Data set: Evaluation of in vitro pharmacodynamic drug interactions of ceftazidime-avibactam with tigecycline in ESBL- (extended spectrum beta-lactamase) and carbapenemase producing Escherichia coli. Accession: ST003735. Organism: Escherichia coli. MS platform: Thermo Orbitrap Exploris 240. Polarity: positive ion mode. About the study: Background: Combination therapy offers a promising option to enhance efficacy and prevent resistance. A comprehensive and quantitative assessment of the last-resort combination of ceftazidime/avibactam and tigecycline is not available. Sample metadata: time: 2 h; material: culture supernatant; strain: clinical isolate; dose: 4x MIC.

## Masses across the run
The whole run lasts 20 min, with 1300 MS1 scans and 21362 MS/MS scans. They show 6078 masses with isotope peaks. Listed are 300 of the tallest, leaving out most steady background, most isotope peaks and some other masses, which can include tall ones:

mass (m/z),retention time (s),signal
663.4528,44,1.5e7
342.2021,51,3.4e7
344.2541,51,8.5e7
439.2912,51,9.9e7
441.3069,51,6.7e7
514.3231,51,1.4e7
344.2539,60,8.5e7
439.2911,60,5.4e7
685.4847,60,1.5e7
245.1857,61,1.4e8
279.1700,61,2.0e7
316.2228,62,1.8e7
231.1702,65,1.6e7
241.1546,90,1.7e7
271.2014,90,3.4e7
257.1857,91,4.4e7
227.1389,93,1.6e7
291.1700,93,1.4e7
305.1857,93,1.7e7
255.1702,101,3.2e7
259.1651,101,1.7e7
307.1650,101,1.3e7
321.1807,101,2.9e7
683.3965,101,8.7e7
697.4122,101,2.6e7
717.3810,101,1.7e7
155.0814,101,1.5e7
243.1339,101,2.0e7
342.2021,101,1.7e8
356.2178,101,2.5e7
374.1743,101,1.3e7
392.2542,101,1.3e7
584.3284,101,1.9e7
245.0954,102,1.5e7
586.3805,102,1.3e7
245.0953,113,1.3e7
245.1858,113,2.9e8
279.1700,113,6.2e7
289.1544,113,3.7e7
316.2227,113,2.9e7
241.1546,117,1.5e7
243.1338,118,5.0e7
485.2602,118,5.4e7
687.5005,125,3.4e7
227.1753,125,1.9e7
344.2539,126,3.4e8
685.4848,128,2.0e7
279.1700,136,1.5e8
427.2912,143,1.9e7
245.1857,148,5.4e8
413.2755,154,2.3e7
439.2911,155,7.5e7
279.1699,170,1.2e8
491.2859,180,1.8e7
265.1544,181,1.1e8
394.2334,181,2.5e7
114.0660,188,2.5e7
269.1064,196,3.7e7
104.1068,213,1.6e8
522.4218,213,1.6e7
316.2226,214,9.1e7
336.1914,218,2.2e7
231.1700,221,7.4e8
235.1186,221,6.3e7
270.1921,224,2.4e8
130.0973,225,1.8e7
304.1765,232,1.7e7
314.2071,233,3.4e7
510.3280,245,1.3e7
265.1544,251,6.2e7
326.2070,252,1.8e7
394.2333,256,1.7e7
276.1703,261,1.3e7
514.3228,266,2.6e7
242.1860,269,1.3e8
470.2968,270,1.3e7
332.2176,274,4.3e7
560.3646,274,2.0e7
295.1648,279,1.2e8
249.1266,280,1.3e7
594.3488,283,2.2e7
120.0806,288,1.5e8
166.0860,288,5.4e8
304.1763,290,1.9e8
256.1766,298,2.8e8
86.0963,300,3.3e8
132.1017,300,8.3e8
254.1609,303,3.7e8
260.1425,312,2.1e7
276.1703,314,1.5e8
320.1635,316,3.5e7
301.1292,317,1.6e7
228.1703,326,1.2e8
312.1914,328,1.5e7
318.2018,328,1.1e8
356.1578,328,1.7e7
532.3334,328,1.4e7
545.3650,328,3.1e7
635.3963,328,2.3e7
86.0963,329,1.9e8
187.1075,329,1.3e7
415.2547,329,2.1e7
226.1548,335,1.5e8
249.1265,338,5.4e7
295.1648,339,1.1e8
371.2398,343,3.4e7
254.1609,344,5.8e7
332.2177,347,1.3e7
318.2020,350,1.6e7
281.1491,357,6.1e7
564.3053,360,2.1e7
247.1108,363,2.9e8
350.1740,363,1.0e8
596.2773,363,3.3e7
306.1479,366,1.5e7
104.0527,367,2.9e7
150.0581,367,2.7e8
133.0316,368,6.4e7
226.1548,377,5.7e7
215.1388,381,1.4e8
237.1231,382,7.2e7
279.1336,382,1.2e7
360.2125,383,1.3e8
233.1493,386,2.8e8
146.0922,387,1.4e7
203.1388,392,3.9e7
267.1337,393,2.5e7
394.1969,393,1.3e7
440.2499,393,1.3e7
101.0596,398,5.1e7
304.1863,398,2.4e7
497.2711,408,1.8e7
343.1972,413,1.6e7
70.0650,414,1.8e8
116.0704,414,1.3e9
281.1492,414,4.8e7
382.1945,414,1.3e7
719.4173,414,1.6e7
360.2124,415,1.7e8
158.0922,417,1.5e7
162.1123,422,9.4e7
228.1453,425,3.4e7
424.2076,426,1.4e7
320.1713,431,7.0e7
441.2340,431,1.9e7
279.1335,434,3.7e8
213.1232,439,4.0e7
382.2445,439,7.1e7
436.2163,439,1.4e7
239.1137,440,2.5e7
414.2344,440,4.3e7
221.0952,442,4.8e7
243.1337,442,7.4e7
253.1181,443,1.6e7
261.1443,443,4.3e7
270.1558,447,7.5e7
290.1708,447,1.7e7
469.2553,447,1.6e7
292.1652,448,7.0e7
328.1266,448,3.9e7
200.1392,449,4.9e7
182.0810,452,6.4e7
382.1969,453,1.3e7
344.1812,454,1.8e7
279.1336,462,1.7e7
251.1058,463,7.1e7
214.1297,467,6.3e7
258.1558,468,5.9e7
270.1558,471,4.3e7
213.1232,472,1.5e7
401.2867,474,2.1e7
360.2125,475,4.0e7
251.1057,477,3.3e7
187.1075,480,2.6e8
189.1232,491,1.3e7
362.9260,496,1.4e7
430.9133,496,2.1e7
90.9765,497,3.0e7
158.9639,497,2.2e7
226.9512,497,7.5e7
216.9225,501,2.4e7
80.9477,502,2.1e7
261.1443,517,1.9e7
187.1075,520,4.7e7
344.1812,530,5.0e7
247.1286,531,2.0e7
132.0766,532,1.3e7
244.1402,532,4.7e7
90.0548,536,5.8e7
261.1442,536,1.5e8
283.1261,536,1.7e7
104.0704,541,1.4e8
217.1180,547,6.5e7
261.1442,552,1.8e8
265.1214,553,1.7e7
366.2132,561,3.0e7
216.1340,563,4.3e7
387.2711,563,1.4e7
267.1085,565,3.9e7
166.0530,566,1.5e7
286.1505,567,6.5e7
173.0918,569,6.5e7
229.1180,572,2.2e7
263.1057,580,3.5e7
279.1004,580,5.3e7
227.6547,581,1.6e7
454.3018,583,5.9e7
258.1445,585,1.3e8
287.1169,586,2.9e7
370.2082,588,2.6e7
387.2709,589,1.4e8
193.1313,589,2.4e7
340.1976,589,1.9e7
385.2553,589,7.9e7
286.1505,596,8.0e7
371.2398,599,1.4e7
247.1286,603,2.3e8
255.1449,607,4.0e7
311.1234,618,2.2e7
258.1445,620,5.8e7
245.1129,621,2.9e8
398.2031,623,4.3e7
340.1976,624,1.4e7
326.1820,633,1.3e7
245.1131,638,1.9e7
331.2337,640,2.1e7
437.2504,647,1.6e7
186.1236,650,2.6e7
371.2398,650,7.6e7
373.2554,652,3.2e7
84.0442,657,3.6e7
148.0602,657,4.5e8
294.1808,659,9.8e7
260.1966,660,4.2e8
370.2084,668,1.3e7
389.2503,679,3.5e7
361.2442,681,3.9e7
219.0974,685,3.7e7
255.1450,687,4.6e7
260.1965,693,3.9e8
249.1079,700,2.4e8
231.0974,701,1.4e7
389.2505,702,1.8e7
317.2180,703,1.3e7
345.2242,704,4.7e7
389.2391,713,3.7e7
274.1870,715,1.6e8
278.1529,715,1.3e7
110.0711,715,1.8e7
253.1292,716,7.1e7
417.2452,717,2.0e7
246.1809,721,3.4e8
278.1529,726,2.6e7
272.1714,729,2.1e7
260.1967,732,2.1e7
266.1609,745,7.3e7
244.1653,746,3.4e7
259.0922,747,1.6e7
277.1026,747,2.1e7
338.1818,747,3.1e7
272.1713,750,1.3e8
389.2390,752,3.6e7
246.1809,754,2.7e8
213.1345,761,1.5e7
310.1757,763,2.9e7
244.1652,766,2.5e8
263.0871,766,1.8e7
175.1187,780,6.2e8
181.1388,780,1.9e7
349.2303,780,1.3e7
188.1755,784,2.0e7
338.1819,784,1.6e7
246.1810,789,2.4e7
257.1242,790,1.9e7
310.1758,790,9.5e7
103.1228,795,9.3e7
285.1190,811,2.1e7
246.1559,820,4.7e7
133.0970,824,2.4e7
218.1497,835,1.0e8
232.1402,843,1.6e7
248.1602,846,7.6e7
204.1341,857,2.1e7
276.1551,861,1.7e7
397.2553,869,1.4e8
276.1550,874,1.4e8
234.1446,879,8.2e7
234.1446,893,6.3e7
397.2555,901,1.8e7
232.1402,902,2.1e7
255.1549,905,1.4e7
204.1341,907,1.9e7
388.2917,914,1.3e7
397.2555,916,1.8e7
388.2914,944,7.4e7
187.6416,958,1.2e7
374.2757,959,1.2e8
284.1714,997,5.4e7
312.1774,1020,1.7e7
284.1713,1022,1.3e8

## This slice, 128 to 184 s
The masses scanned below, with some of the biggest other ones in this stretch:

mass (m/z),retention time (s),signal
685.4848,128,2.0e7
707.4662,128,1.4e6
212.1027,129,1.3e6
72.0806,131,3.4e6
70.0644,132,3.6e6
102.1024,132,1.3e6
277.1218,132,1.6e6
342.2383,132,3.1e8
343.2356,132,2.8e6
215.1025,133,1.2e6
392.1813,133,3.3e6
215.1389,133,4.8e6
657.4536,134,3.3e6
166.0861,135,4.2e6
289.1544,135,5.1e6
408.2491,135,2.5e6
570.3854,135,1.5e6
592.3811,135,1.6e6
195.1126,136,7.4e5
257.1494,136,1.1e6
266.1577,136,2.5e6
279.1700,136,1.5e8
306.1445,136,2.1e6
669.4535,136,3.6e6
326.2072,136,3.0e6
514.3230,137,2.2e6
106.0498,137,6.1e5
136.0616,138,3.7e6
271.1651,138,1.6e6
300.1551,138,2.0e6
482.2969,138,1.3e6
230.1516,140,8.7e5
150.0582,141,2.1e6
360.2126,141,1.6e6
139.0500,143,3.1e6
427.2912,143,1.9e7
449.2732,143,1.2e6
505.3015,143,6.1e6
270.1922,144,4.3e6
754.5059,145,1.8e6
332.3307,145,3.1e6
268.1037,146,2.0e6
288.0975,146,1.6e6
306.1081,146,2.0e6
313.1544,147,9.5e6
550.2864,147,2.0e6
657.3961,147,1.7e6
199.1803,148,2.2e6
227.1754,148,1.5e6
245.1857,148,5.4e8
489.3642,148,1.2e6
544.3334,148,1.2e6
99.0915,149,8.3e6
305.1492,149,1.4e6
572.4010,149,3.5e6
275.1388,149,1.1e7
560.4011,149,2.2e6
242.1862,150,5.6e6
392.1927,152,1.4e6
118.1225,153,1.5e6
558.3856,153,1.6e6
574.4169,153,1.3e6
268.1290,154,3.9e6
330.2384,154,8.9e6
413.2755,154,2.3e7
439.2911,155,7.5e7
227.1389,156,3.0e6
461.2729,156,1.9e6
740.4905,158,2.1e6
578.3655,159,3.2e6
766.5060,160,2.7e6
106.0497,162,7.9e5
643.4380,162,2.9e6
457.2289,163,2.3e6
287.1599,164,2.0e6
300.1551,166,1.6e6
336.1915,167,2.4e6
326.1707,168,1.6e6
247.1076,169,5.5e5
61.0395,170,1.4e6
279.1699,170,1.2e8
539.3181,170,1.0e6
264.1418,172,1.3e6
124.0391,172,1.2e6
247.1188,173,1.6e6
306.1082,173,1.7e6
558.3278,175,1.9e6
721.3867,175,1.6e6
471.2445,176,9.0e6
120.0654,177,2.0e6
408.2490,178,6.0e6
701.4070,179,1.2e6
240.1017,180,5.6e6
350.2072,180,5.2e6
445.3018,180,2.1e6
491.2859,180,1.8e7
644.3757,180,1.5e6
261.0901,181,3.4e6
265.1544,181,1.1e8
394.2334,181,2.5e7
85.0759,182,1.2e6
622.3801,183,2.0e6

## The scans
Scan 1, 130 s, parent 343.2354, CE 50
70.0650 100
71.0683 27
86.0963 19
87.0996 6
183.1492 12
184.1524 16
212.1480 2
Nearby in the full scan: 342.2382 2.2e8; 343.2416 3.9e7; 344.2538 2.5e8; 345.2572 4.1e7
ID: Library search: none. Formula: undetermined. Fragments with one fitting formula: 86.0963 C5H12N+, 70.0650 C4H8N+. The spectrum may be mixed.

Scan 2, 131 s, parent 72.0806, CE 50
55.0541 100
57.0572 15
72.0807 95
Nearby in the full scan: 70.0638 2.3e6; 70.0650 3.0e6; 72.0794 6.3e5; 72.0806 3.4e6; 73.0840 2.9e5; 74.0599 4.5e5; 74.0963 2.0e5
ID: Ion formula C4H10N+; adduct and structure open. Possibly formed in the source.

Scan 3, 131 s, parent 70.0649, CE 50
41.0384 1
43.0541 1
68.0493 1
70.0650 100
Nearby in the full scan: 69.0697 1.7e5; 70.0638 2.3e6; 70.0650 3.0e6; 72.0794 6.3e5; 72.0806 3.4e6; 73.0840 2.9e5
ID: Ion formula C4H8N+; adduct and structure open.

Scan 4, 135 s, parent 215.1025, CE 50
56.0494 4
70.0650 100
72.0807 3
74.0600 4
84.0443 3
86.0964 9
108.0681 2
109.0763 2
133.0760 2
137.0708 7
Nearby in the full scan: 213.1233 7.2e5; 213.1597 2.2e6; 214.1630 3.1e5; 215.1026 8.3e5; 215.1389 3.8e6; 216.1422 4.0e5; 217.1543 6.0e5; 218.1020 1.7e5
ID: Likely formula C9H14N2O4 ([M+H]+, ion C9H15N2O4+). Class: Carboxylic acids and derivatives. The spectrum may be mixed.

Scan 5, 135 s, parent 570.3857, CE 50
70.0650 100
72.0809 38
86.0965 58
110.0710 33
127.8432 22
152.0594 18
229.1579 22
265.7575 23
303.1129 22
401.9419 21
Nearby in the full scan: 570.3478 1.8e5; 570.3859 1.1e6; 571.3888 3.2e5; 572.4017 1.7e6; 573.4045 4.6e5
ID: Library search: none. Candidate ion formulas, none certain: C28H52N5O7+ 0.20. Fragments with one fitting formula: 110.0710 C5H8N3+, 86.0965 C5H12N+, 72.0809 C4H10N+, 70.0650 C4H8N+.

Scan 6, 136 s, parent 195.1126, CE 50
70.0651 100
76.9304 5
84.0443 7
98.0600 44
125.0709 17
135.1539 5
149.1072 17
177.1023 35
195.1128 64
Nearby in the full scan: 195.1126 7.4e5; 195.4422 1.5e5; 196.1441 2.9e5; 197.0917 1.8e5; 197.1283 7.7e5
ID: Ion formula C10H15N2O2+; adduct and structure open. A better scan would help confirm this.

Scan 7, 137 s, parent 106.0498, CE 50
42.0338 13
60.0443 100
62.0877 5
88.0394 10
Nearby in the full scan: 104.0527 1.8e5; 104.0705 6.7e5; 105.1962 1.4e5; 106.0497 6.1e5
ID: [M+H]+ of C3H7NO3; a weak lead is SERINE, NC(CO)C(=O)O or something close to it. Class: Carboxylic acids and derivatives.
Ranked candidates for C3H7NO3 [M+H]+: 0.42 SERINE, NC(CO)C(=O)O; 0.58 other

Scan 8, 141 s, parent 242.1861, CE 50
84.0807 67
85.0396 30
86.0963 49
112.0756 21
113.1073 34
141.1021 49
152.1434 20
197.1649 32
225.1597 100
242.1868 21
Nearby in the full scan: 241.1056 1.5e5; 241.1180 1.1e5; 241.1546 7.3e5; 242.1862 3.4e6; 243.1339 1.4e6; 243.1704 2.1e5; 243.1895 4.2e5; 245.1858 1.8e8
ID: Likely formula C12H23N3O2 ([M+H]+, ion C12H24N3O2+).
Ranked candidates for C12H23N3O2 [M+H]+: 0.34 3-(4-aminobutyl)-6-(2-methylpropyl)piperazine-2,5-dione, CC(C)CC1NC(=O)C(CCCCN)NC1=O; 0.12 3-(4-aminobutyl)-6-[(2S)-butan-2-yl]piperazine-2,5-dione, CCC(C)C1NC(=O)C(CCCCN)NC1=O (in silico); 0.54 other

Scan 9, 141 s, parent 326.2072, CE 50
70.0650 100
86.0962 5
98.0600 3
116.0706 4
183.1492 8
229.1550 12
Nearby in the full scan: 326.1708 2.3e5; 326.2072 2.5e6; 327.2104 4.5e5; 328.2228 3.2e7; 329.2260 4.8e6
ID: Likely formula C16H27N3O4 ([M+H]+, ion C16H28N3O4+).
Ranked candidates for C16H27N3O4 [M+H]+: 0.16 Pro-Ile-Pro, CCC(C)C(NC(=O)C1CCCN1)C(=O)N1CCCC1C(=O)O; 0.08 Ile-Pro-Pro, CCC(C)C(N)C(=O)N1CCCC1C(=O)N1CCCC1C(=O)O; 0.07 Pro-Leu-Pro, CC(C)CC(NC(=O)C1CCCN1)C(=O)N1CCCC1C(=O)O; 0.69 other

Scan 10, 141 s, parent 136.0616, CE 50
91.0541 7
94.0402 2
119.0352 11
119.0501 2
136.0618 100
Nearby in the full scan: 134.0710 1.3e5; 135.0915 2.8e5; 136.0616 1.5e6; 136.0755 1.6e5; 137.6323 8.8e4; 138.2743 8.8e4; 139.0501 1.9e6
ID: Ion formula C5H6N5+; adduct and structure open. Class: Imidazopyrimidines.

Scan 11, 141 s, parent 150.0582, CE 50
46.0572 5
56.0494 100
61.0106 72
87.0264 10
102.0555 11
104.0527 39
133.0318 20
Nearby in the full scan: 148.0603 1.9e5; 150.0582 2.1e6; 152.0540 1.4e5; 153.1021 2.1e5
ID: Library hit: Methionine; C5H11NO2S; [M+H]+; CSCCC(N)C(=O)O. Compound class: Organic acids and derivatives > Carboxylic acids and derivatives.

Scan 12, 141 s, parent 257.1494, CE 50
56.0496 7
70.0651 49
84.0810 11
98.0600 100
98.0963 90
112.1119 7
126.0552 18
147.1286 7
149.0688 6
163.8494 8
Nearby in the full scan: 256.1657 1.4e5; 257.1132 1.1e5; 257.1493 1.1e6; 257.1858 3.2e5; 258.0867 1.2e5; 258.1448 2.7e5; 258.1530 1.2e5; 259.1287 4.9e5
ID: Ion formula C12H21N2O4+; adduct and structure open. Class: Carboxylic acids and derivatives.
Ranked candidates for C12H20N2O4 [M+H]+: 0.06 CCC(C)C(NC(=O)C1CCCN1C=O)C(=O)O (in silico); 0.04 CC(C)CC(NC(=O)C1CCCN1C=O)C(=O)O (in silico); 0.90 other

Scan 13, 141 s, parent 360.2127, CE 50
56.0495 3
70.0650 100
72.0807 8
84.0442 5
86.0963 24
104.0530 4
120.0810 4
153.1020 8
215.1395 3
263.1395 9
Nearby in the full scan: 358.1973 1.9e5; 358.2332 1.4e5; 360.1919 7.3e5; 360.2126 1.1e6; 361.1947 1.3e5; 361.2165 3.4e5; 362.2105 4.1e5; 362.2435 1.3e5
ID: Likely formula C16H29N3O6 ([M+H]+, ion C16H30N3O6+).

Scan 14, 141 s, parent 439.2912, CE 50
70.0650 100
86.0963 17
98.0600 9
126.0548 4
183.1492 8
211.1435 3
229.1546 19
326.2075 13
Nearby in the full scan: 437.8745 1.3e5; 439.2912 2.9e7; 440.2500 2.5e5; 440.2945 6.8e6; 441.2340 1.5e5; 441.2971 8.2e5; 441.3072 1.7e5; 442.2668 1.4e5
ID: Likely formula C22H38N4O5 ([M+H]+, ion C22H39N4O5+). Class: Polypeptides.
Ranked candidates for C22H38N4O5 [M+H]+: 0.04 CC(C)CC(N)C(=O)N1CCCC1C(=O)N1CCCC1C(=O)NC(CC(C)C)C(=O)O; 0.04 CCC(C)C(NC(=O)C1CCCN1C(=O)C1CCCN1C(=O)C(N)CC(C)C)C(=O)O (in silico); 0.03 CCC(C)C(N)C(=O)N1CCCC1C(=O)N1CCCC1C(=O)NC(C(=O)O)C(C)CC (in silico); 0.03 CCC(C)C(N)C(=O)N1CCCC1C(=O)N1CCCC1C(=O)NC(CC(C)C)C(=O)O (in silico); 0.86 other

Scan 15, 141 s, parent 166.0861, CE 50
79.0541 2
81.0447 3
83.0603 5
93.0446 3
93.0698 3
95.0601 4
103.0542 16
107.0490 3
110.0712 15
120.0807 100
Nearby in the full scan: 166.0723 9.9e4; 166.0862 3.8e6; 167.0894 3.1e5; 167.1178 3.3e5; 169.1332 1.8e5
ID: Ion formula C9H12NO2+; adduct and structure open. Class: Carboxylic acids and derivatives. Possibly formed in the source.

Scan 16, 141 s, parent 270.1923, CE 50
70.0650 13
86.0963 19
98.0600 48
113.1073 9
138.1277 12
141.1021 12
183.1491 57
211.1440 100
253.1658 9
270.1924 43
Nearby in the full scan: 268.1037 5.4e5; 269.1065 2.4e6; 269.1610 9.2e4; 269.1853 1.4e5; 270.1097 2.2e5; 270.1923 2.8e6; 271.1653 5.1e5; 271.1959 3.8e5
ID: Likely formula C12H23N5O2 ([M+H]+, ion C12H24N5O2+). Class: Carboxylic acids and derivatives.
Ranked candidates for C12H23N5O2 [M+H]+: 0.44 cyclo(L-Leu-Arg), CC(C)CC1NC(=O)C(CCCNC(=N)N)NC1=O; 0.07 CCC(C)C1NC(=O)C(CCCNC(=N)N)NC1=O (in silico); 0.49 other

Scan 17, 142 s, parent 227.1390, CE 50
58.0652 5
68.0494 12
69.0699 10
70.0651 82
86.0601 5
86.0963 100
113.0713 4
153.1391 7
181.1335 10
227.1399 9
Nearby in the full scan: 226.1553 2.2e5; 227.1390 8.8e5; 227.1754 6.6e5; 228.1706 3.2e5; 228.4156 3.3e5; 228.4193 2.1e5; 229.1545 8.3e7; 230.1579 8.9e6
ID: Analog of Pro-ile (CCC(C)C(NC(=O)C1CCCN1)C(=O)O); mass difference -2.0157, -H2. Formula C11H18N2O3, [M+H]+. The formula is firmer than the structure.

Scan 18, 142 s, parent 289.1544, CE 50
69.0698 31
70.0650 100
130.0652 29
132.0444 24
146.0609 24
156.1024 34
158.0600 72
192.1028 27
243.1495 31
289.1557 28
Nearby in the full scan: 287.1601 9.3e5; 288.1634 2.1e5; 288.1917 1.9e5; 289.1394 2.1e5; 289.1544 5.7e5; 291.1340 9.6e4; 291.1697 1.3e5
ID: Ion formula C16H21N2O3+; adduct and structure open. Class: Carboxylic acids and derivatives.

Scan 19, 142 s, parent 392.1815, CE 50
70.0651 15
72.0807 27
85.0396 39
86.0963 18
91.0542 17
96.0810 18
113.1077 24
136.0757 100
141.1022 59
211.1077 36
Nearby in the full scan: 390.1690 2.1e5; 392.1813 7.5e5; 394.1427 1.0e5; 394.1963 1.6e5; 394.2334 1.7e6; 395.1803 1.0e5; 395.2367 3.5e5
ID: Likely formula C19H25N3O6 ([M+H]+, ion C19H26N3O6+). Class: Carboxylic acids and derivatives.
Ranked candidates for C19H25N3O6 [M+H]+: 0.20 CC(C)CC1NC(=O)C(CC(=O)NC(Cc2ccc(O)cc2)C(=O)O)NC1=O (in silico); 0.80 other

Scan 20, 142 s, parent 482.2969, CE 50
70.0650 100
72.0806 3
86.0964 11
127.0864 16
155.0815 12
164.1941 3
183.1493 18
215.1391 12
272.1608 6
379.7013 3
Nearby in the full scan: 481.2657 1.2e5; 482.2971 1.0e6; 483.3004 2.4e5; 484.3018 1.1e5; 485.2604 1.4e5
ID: Likely formula C23H39N5O6 ([M+H]+, ion C23H40N5O6+). Class: Polypeptides.
Ranked candidates for C23H39N5O6 [M+H]+: 0.10 CC(C)CC(NC(=O)C1CCCN1)C(=O)NCC(=O)N1CCCC1C(=O)NC(C(=O)O)C(C)C (in silico); 0.06 CCC(C)C(NC(=O)C1CCCN1)C(=O)NCC(=O)N1CCCC1C(=O)NC(C(=O)O)C(C)C (in silico); 0.84 other

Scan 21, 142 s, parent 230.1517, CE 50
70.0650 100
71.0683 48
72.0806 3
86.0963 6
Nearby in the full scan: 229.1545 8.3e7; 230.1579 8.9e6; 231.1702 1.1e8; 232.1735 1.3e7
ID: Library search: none. Formula: undetermined. Fragments with one fitting formula: 86.0963 C5H12N+, 70.0650 C4H8N+. The spectrum may be mixed.

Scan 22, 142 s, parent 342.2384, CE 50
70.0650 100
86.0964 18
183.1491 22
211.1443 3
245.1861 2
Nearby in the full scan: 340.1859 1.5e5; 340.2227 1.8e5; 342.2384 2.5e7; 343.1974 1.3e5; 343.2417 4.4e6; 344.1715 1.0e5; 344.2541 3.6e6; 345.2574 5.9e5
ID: C17H31N3O4, seen as [M+H]+. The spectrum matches diprotin A, CCC(C)C(N)C(=O)N1CCCC1C(=O)NC(C(=O)O)C(C)CC (MSI level 2). No standard was run, so an isomer is possible. (Organic acids and derivatives / Carboxylic acids and derivatives)

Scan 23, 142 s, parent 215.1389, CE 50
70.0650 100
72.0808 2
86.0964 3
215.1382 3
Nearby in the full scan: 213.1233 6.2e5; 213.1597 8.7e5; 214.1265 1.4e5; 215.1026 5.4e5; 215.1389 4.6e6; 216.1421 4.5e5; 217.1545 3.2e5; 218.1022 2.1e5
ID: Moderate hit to H-Pro-Val-OH, CC(C)C(NC(=O)C1CCCN1)C(=O)O; C10H18N2O3 as [M+H]+. The formula is firmer than the structure. (Carboxylic acids and derivatives)

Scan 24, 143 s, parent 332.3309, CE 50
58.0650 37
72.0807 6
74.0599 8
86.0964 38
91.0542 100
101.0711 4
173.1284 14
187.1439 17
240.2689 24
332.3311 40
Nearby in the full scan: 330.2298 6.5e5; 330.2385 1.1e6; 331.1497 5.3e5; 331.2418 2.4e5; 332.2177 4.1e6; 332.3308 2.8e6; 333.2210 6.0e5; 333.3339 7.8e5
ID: Likely formula C23H42N ([M]+, ion C23H42N+). Class: Benzene and substituted derivatives.
Ranked candidates for C23H42N [M]+: 0.23 benzyl-dodecyl-diethylazanium, CCCCCCCCCCCC[N+](CC)(CC)Cc1ccccc1; 0.07 Benzyl-dimethyl-tetradecylammonium, CCCCCCCCCCCCCC[N+](C)(C)Cc1ccccc1; 0.70 other

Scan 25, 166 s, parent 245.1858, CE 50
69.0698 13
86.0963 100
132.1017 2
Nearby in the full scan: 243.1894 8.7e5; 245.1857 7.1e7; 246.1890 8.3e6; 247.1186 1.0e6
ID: Likely formula C12H24N2O3 ([M+H]+, ion C12H25N2O3+). Class: Carboxylic acids and derivatives.
Ranked candidates for C12H24N2O3 [M+H]+: 0.06 Isoleucylisoleucine, CCC(C)C(N)C(=O)NC(C(=O)O)C(C)CC; 0.05 Leucylleucine, CC(C)CC(N)C(=O)NC(CC(C)C)C(=O)O; 0.05 H-Leu-Ile-OH, CCC(C)C(NC(=O)C(N)CC(C)C)C(=O)O; 0.04 H-Ile-Leu-OH, CCC(C)C(N)C(=O)NC(CC(C)C)C(=O)O; 0.80 other

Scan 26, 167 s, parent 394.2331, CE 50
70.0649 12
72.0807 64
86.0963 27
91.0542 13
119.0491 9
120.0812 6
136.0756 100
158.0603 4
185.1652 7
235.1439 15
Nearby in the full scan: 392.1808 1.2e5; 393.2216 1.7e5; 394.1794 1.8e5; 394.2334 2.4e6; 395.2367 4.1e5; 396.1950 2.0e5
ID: [M+H]+ of C20H31N3O5; a weak lead is Tyr-Val-Leu, CC(C)CC(NC(=O)C(NC(=O)C(N)Cc1ccc(O)cc1)C(C)C)C(=O)O or something close to it.
Ranked candidates for C20H31N3O5 [M+H]+: 0.25 Tyr-Val-Leu, CC(C)CC(NC(=O)C(NC(=O)C(N)Cc1ccc(O)cc1)C(C)C)C(=O)O; 0.07 Tyr-Val-Ile, CCC(C)C(NC(=O)C(NC(=O)C(N)Cc1ccc(O)cc1)C(C)C)C(=O)O; 0.68 other

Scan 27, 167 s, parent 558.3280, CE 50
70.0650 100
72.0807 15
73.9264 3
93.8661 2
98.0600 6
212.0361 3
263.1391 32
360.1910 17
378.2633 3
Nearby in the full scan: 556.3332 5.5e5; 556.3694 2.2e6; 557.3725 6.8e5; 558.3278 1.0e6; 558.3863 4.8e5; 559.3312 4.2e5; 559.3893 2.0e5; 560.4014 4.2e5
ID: [M+H]+ of C29H43N5O6; probably CC(C)C(N)C(=O)NC(C(=O)N1CCCC1C(=O)N1CCCC1C(=O)NC(Cc1ccccc1)C(=O)O)C(C)C or a near isomer. Class: Polypeptides.

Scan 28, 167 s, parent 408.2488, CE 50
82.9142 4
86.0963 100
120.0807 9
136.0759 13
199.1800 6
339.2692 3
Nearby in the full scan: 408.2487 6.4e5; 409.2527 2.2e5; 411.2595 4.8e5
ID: Likely formula C21H33N3O5 ([M+H]+, ion C21H34N3O5+). Class: Polypeptides.
Ranked candidates for C21H33N3O5 [M+H]+: 0.16 Leu-Leu-Tyr, CC(C)CC(N)C(=O)NC(CC(C)C)C(=O)NC(Cc1ccc(O)cc1)C(=O)O; 0.09 Ile-Leu-Tyr, CCC(C)C(N)C(=O)NC(CC(C)C)C(=O)NC(Cc1ccc(O)cc1)C(=O)O; 0.06 Leu-Ile-Tyr, CCC(C)C(NC(=O)C(N)CC(C)C)C(=O)NC(Cc1ccc(O)cc1)C(=O)O; 0.04 Ile-Ile-Tyr, CCC(C)C(N)C(=O)NC(C(=O)NC(Cc1ccc(O)cc1)C(=O)O)C(C)CC; 0.65 other

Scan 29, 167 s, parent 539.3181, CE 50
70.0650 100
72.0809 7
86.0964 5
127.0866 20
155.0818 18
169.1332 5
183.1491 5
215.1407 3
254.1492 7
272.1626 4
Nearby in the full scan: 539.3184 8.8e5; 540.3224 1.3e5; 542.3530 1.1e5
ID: [M+H]+ of C25H42N6O7; a weak lead is CCC(C)C(NC(=O)C1CCCN1C(=O)CN)C(=O)NCC(=O)N1CCCC1C(=O)NC(C(=O)O)C(C)C or something close to it. Class: Polypeptides.
Ranked candidates for C25H42N6O7 [M+H]+: 0.18 CCC(C)C(NC(=O)C1CCCN1C(=O)CN)C(=O)NCC(=O)N1CCCC1C(=O)NC(C(=O)O)C(C)C; 0.05 CC(C)CC(NC(=O)C1CCCN1C(=O)CN)C(=O)NCC(=O)N1CCCC1C(=O)NC(C(=O)O)C(C)C (in silico); 0.77 other

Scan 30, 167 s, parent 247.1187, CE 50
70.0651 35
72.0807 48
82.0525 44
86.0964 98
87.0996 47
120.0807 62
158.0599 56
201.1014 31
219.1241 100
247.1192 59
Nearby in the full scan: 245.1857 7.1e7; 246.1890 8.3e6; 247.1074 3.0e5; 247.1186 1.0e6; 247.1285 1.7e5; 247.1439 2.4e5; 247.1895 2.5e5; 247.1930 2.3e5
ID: Best ion formula, uncertain: C12H15N4O2+. The spectrum may be mixed.
Ranked candidates for C12H14N4O2 [M+H]+: 0.08 O=C1NC(Cc2cnc[nH]2)C(=O)N2C=CCCC12 (in silico); 0.03 CC(C)C=c1[nH]c(=O)c(=Cc2c[nH]cn2)nc1O; 0.89 other

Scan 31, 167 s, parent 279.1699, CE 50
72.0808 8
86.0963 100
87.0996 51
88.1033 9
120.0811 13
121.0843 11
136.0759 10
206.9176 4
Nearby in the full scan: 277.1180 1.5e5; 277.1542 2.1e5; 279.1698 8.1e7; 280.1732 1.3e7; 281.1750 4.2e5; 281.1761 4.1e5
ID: [M+H]+ of C15H22N2O3; a weak lead is H-Leu-Phe-OH, CC(C)CC(N)C(=O)NC(Cc1ccccc1)C(=O)O or something close to it. Class: Carboxylic acids and derivatives.
Ranked candidates for C15H22N2O3 [M+H]+: 0.36 H-Leu-Phe-OH, CC(C)CC(N)C(=O)NC(Cc1ccccc1)C(=O)O; 0.05 H-Ile-Phe, CCC(C)C(N)C(=O)NC(Cc1ccccc1)C(=O)O; 0.59 other

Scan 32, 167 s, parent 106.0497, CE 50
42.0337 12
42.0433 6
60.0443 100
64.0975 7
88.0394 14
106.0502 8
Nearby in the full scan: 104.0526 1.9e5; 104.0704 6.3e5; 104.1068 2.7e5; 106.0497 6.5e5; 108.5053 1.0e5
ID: [M+H]+ of C3H7NO3; a weak lead is SERINE, NC(CO)C(=O)O or something close to it. Class: Carboxylic acids and derivatives.
Ranked candidates for C3H7NO3 [M+H]+: 0.42 SERINE, NC(CO)C(=O)O; 0.58 other

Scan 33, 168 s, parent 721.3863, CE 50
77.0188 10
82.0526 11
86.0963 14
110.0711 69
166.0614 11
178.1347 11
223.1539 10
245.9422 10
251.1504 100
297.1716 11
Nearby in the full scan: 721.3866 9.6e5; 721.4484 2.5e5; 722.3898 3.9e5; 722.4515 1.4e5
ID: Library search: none. Formula: undetermined. Fragments with one fitting formula: 110.0711 C5H8N3+, 86.0963 C5H12N+.

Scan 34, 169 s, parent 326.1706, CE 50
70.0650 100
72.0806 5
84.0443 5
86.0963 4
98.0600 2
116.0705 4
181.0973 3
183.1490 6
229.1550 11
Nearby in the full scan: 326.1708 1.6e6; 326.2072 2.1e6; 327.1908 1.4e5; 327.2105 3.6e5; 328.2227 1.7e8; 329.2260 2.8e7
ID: Likely formula C15H23N3O5 ([M+H]+, ion C15H24N3O5+). The spectrum may be mixed.
Ranked candidates for C15H23N3O5 [M+H]+: 0.10 CC(C)C(NC(=O)C1CCCN1C(=O)C1CCC(=O)N1)C(=O)O (in silico); 0.90 other

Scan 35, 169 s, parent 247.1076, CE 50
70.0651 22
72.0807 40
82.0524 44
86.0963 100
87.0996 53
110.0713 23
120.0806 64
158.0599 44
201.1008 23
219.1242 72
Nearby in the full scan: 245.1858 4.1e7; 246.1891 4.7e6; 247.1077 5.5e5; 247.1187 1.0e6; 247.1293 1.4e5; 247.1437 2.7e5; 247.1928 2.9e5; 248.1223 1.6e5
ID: Best ion formula, uncertain: C13H15N2O3+. The spectrum may be mixed.

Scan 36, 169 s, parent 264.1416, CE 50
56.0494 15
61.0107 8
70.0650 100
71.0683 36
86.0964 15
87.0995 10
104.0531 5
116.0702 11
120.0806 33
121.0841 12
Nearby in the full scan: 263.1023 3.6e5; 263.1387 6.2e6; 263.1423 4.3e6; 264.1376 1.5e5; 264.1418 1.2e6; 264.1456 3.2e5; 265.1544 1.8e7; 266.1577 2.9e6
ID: Best ion formula, uncertain: C14H19N2O3+. The selected precursor is its M+1 isotope peak.

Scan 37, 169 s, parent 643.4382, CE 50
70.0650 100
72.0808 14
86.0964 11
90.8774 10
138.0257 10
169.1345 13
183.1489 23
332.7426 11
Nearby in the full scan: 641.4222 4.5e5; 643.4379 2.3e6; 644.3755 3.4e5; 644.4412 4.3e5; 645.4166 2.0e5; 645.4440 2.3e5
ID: Best ion formula, uncertain: C31H59N6O8+.

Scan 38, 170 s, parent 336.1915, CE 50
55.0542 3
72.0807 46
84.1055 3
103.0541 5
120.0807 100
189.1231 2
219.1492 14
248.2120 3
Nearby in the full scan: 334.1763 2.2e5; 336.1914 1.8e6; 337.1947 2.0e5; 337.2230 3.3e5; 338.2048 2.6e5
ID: Likely formula C17H25N3O4 ([M+H]+, ion C17H26N3O4+).

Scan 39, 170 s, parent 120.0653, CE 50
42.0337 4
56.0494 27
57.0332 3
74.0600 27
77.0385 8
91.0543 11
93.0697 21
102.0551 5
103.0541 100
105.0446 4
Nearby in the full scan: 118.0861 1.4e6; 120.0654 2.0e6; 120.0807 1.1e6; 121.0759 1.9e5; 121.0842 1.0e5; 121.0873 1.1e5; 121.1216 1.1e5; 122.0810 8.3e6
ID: Ion formula C4H10NO3+; adduct and structure open.

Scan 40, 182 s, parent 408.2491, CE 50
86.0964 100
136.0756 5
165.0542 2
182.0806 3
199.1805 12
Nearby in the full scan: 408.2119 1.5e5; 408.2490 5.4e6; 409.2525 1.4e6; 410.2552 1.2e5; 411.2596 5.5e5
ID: Likely formula C21H33N3O5 ([M+H]+, ion C21H34N3O5+). Class: Polypeptides.
Ranked candidates for C21H33N3O5 [M+H]+: 0.16 Leu-Leu-Tyr, CC(C)CC(N)C(=O)NC(CC(C)C)C(=O)NC(Cc1ccc(O)cc1)C(=O)O; 0.09 Ile-Leu-Tyr, CCC(C)C(N)C(=O)NC(CC(C)C)C(=O)NC(Cc1ccc(O)cc1)C(=O)O; 0.06 Leu-Ile-Tyr, CCC(C)C(NC(=O)C(N)CC(C)C)C(=O)NC(Cc1ccc(O)cc1)C(=O)O; 0.04 Ile-Ile-Tyr, CCC(C)C(N)C(=O)NC(C(=O)NC(Cc1ccc(O)cc1)C(=O)O)C(C)CC; 0.65 other

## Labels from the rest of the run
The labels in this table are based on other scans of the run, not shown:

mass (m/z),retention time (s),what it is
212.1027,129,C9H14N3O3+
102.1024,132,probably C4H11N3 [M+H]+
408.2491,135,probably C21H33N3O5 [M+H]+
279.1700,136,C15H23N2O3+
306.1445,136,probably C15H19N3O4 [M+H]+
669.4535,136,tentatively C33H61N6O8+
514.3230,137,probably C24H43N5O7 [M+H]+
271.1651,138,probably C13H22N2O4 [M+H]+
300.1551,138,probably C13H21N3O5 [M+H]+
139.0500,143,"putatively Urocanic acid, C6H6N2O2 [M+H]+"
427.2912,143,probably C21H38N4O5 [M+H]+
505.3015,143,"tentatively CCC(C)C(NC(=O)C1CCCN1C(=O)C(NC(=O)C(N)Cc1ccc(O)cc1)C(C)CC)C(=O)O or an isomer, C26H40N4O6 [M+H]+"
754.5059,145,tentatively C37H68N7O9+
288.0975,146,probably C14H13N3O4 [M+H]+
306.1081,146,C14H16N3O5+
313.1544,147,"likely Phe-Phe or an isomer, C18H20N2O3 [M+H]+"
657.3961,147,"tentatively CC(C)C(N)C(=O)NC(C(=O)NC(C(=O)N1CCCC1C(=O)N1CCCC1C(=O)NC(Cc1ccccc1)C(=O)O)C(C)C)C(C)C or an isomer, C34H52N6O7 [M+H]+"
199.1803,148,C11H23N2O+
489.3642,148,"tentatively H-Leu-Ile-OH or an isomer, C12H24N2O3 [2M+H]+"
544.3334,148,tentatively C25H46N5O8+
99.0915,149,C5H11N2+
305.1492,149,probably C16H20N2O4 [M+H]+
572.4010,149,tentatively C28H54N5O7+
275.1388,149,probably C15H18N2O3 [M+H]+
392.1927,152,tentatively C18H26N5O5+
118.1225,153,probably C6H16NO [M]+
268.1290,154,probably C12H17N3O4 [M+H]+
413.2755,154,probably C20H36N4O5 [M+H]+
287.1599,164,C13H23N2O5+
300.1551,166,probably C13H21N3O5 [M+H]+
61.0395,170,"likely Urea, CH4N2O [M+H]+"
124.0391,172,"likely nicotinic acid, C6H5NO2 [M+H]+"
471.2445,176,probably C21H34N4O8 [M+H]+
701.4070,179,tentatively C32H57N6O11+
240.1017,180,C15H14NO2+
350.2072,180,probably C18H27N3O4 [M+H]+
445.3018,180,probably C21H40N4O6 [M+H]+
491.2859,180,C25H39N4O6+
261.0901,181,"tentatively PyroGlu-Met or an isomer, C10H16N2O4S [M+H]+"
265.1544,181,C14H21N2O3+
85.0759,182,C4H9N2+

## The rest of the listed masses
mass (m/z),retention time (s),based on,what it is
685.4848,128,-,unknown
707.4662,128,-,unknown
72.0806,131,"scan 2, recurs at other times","C4H10N+ (perhaps background, or a peak's tail)"
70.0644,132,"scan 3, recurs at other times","C4H8N+ (perhaps background, or a peak's tail)"
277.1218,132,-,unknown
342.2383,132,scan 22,"putatively diprotin A or an isomer, C17H31N3O4 [M+H]+"
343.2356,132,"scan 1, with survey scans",probably an isotope peak of 342.2383
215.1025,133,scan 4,probably C9H14N2O4 [M+H]+ (the spectrum may be mixed)
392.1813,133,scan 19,probably C19H25N3O6 [M+H]+
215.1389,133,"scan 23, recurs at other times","tentatively H-Pro-Val-OH or an isomer, C10H18N2O3 [M+H]+ (perhaps background, or a peak's tail)"
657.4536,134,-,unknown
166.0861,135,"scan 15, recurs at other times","C9H12NO2+ (perhaps background, or a peak's tail)"
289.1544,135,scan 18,C16H21N2O3+
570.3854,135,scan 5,unknown
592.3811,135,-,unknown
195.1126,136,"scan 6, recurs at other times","probably C10H15N2O2+ (perhaps background, or a peak's tail)"
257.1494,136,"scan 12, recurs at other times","C12H21N2O4+ (perhaps background, or a peak's tail)"
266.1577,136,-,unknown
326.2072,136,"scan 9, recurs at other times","probably C16H27N3O4 [M+H]+ (perhaps background, or a peak's tail)"
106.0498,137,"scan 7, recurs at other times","tentatively SERINE or an isomer, C3H7NO3 [M+H]+ (perhaps background, or a peak's tail)"
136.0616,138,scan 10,C5H6N5+
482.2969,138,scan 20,probably C23H39N5O6 [M+H]+
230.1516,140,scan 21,unknown
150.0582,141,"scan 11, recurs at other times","putatively Methionine, C5H11NO2S [M+H]+ (perhaps background, or a peak's tail)"
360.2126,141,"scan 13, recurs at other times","probably C16H29N3O6 [M+H]+ (perhaps background, or a peak's tail)"
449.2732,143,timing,probably [M+Na]+ of the molecule that gives 427.2912 (C21H38N4O5)
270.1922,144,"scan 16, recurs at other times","probably C12H23N5O2 [M+H]+ (perhaps background, or a peak's tail)"
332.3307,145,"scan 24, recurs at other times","probably C23H42N [M]+ (perhaps background, or a peak's tail)"
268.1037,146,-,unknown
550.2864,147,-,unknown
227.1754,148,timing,probably [M+H-H2O]+ of the molecule that gives 489.3642 (tentatively H-Leu-Ile-OH or an isomer)
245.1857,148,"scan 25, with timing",probably [M+H]+ of the molecule that gives 489.3642 (tentatively H-Leu-Ile-OH or an isomer)
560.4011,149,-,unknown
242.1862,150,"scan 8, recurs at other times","probably C12H23N3O2 [M+H]+ (perhaps background, or a peak's tail)"
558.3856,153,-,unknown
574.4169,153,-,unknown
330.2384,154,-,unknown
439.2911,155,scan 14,probably C22H38N4O5 [M+H]+
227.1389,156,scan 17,probably C11H18N2O3 [M+H]+
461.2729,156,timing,probably [M+Na]+ of the molecule that gives 439.2911 (C22H38N4O5)
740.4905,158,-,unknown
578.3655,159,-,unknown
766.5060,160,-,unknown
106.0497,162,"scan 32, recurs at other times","tentatively SERINE or an isomer, C3H7NO3 [M+H]+ (perhaps background, or a peak's tail)"
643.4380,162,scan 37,tentatively C31H59N6O8+
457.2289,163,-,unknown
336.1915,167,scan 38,probably C17H25N3O4 [M+H]+
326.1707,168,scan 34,probably C15H23N3O5 [M+H]+ (the spectrum may be mixed)
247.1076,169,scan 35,tentatively C13H15N2O3+ (the spectrum may be mixed)
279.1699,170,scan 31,"tentatively H-Leu-Phe-OH or an isomer, C15H22N2O3 [M+H]+"
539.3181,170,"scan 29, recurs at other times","tentatively CCC(C)C(NC(=O)C1CCCN1C(=O)CN)C(=O)NCC(=O)N1CCCC1C(=O)NC(C(=O)O)C(C)C or an isomer, C25H42N6O7 [M+H]+ (perhaps background, or a peak's tail)"
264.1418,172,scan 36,perhaps an isotope peak of C14H19N2O3+
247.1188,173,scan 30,tentatively C12H15N4O2+ (the spectrum may be mixed)
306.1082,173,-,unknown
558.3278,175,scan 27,"likely CC(C)C(N)C(=O)NC(C(=O)N1CCCC1C(=O)N1CCCC1C(=O)NC(Cc1ccccc1)C(=O)O)C(C)C or an isomer, C29H43N5O6 [M+H]+"
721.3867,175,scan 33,unknown
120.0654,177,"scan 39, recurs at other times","probably C4H10NO3+ (perhaps background, or a peak's tail)"
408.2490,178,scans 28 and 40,probably C21H33N3O5 [M+H]+
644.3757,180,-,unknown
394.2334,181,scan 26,"tentatively Tyr-Val-Leu or an isomer, C20H31N3O5 [M+H]+"
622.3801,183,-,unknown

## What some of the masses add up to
- At 143 s, 2 masses probably come from one molecule, C21H38N4O5: 427.2912 [M+H]+ and 449.2732 [M+Na]+.
- At 148 s, 3 masses probably come from one molecule, tentatively H-Leu-Ile-OH or an isomer (C12H24N2O3): 489.3642 [2M+H]+, 245.1857 [M+H]+ and 227.1754 [M+H-H2O]+.
- At 155 s, 2 masses probably come from one molecule, C22H38N4O5: 439.2911 [M+H]+ and 461.2729 [M+Na]+.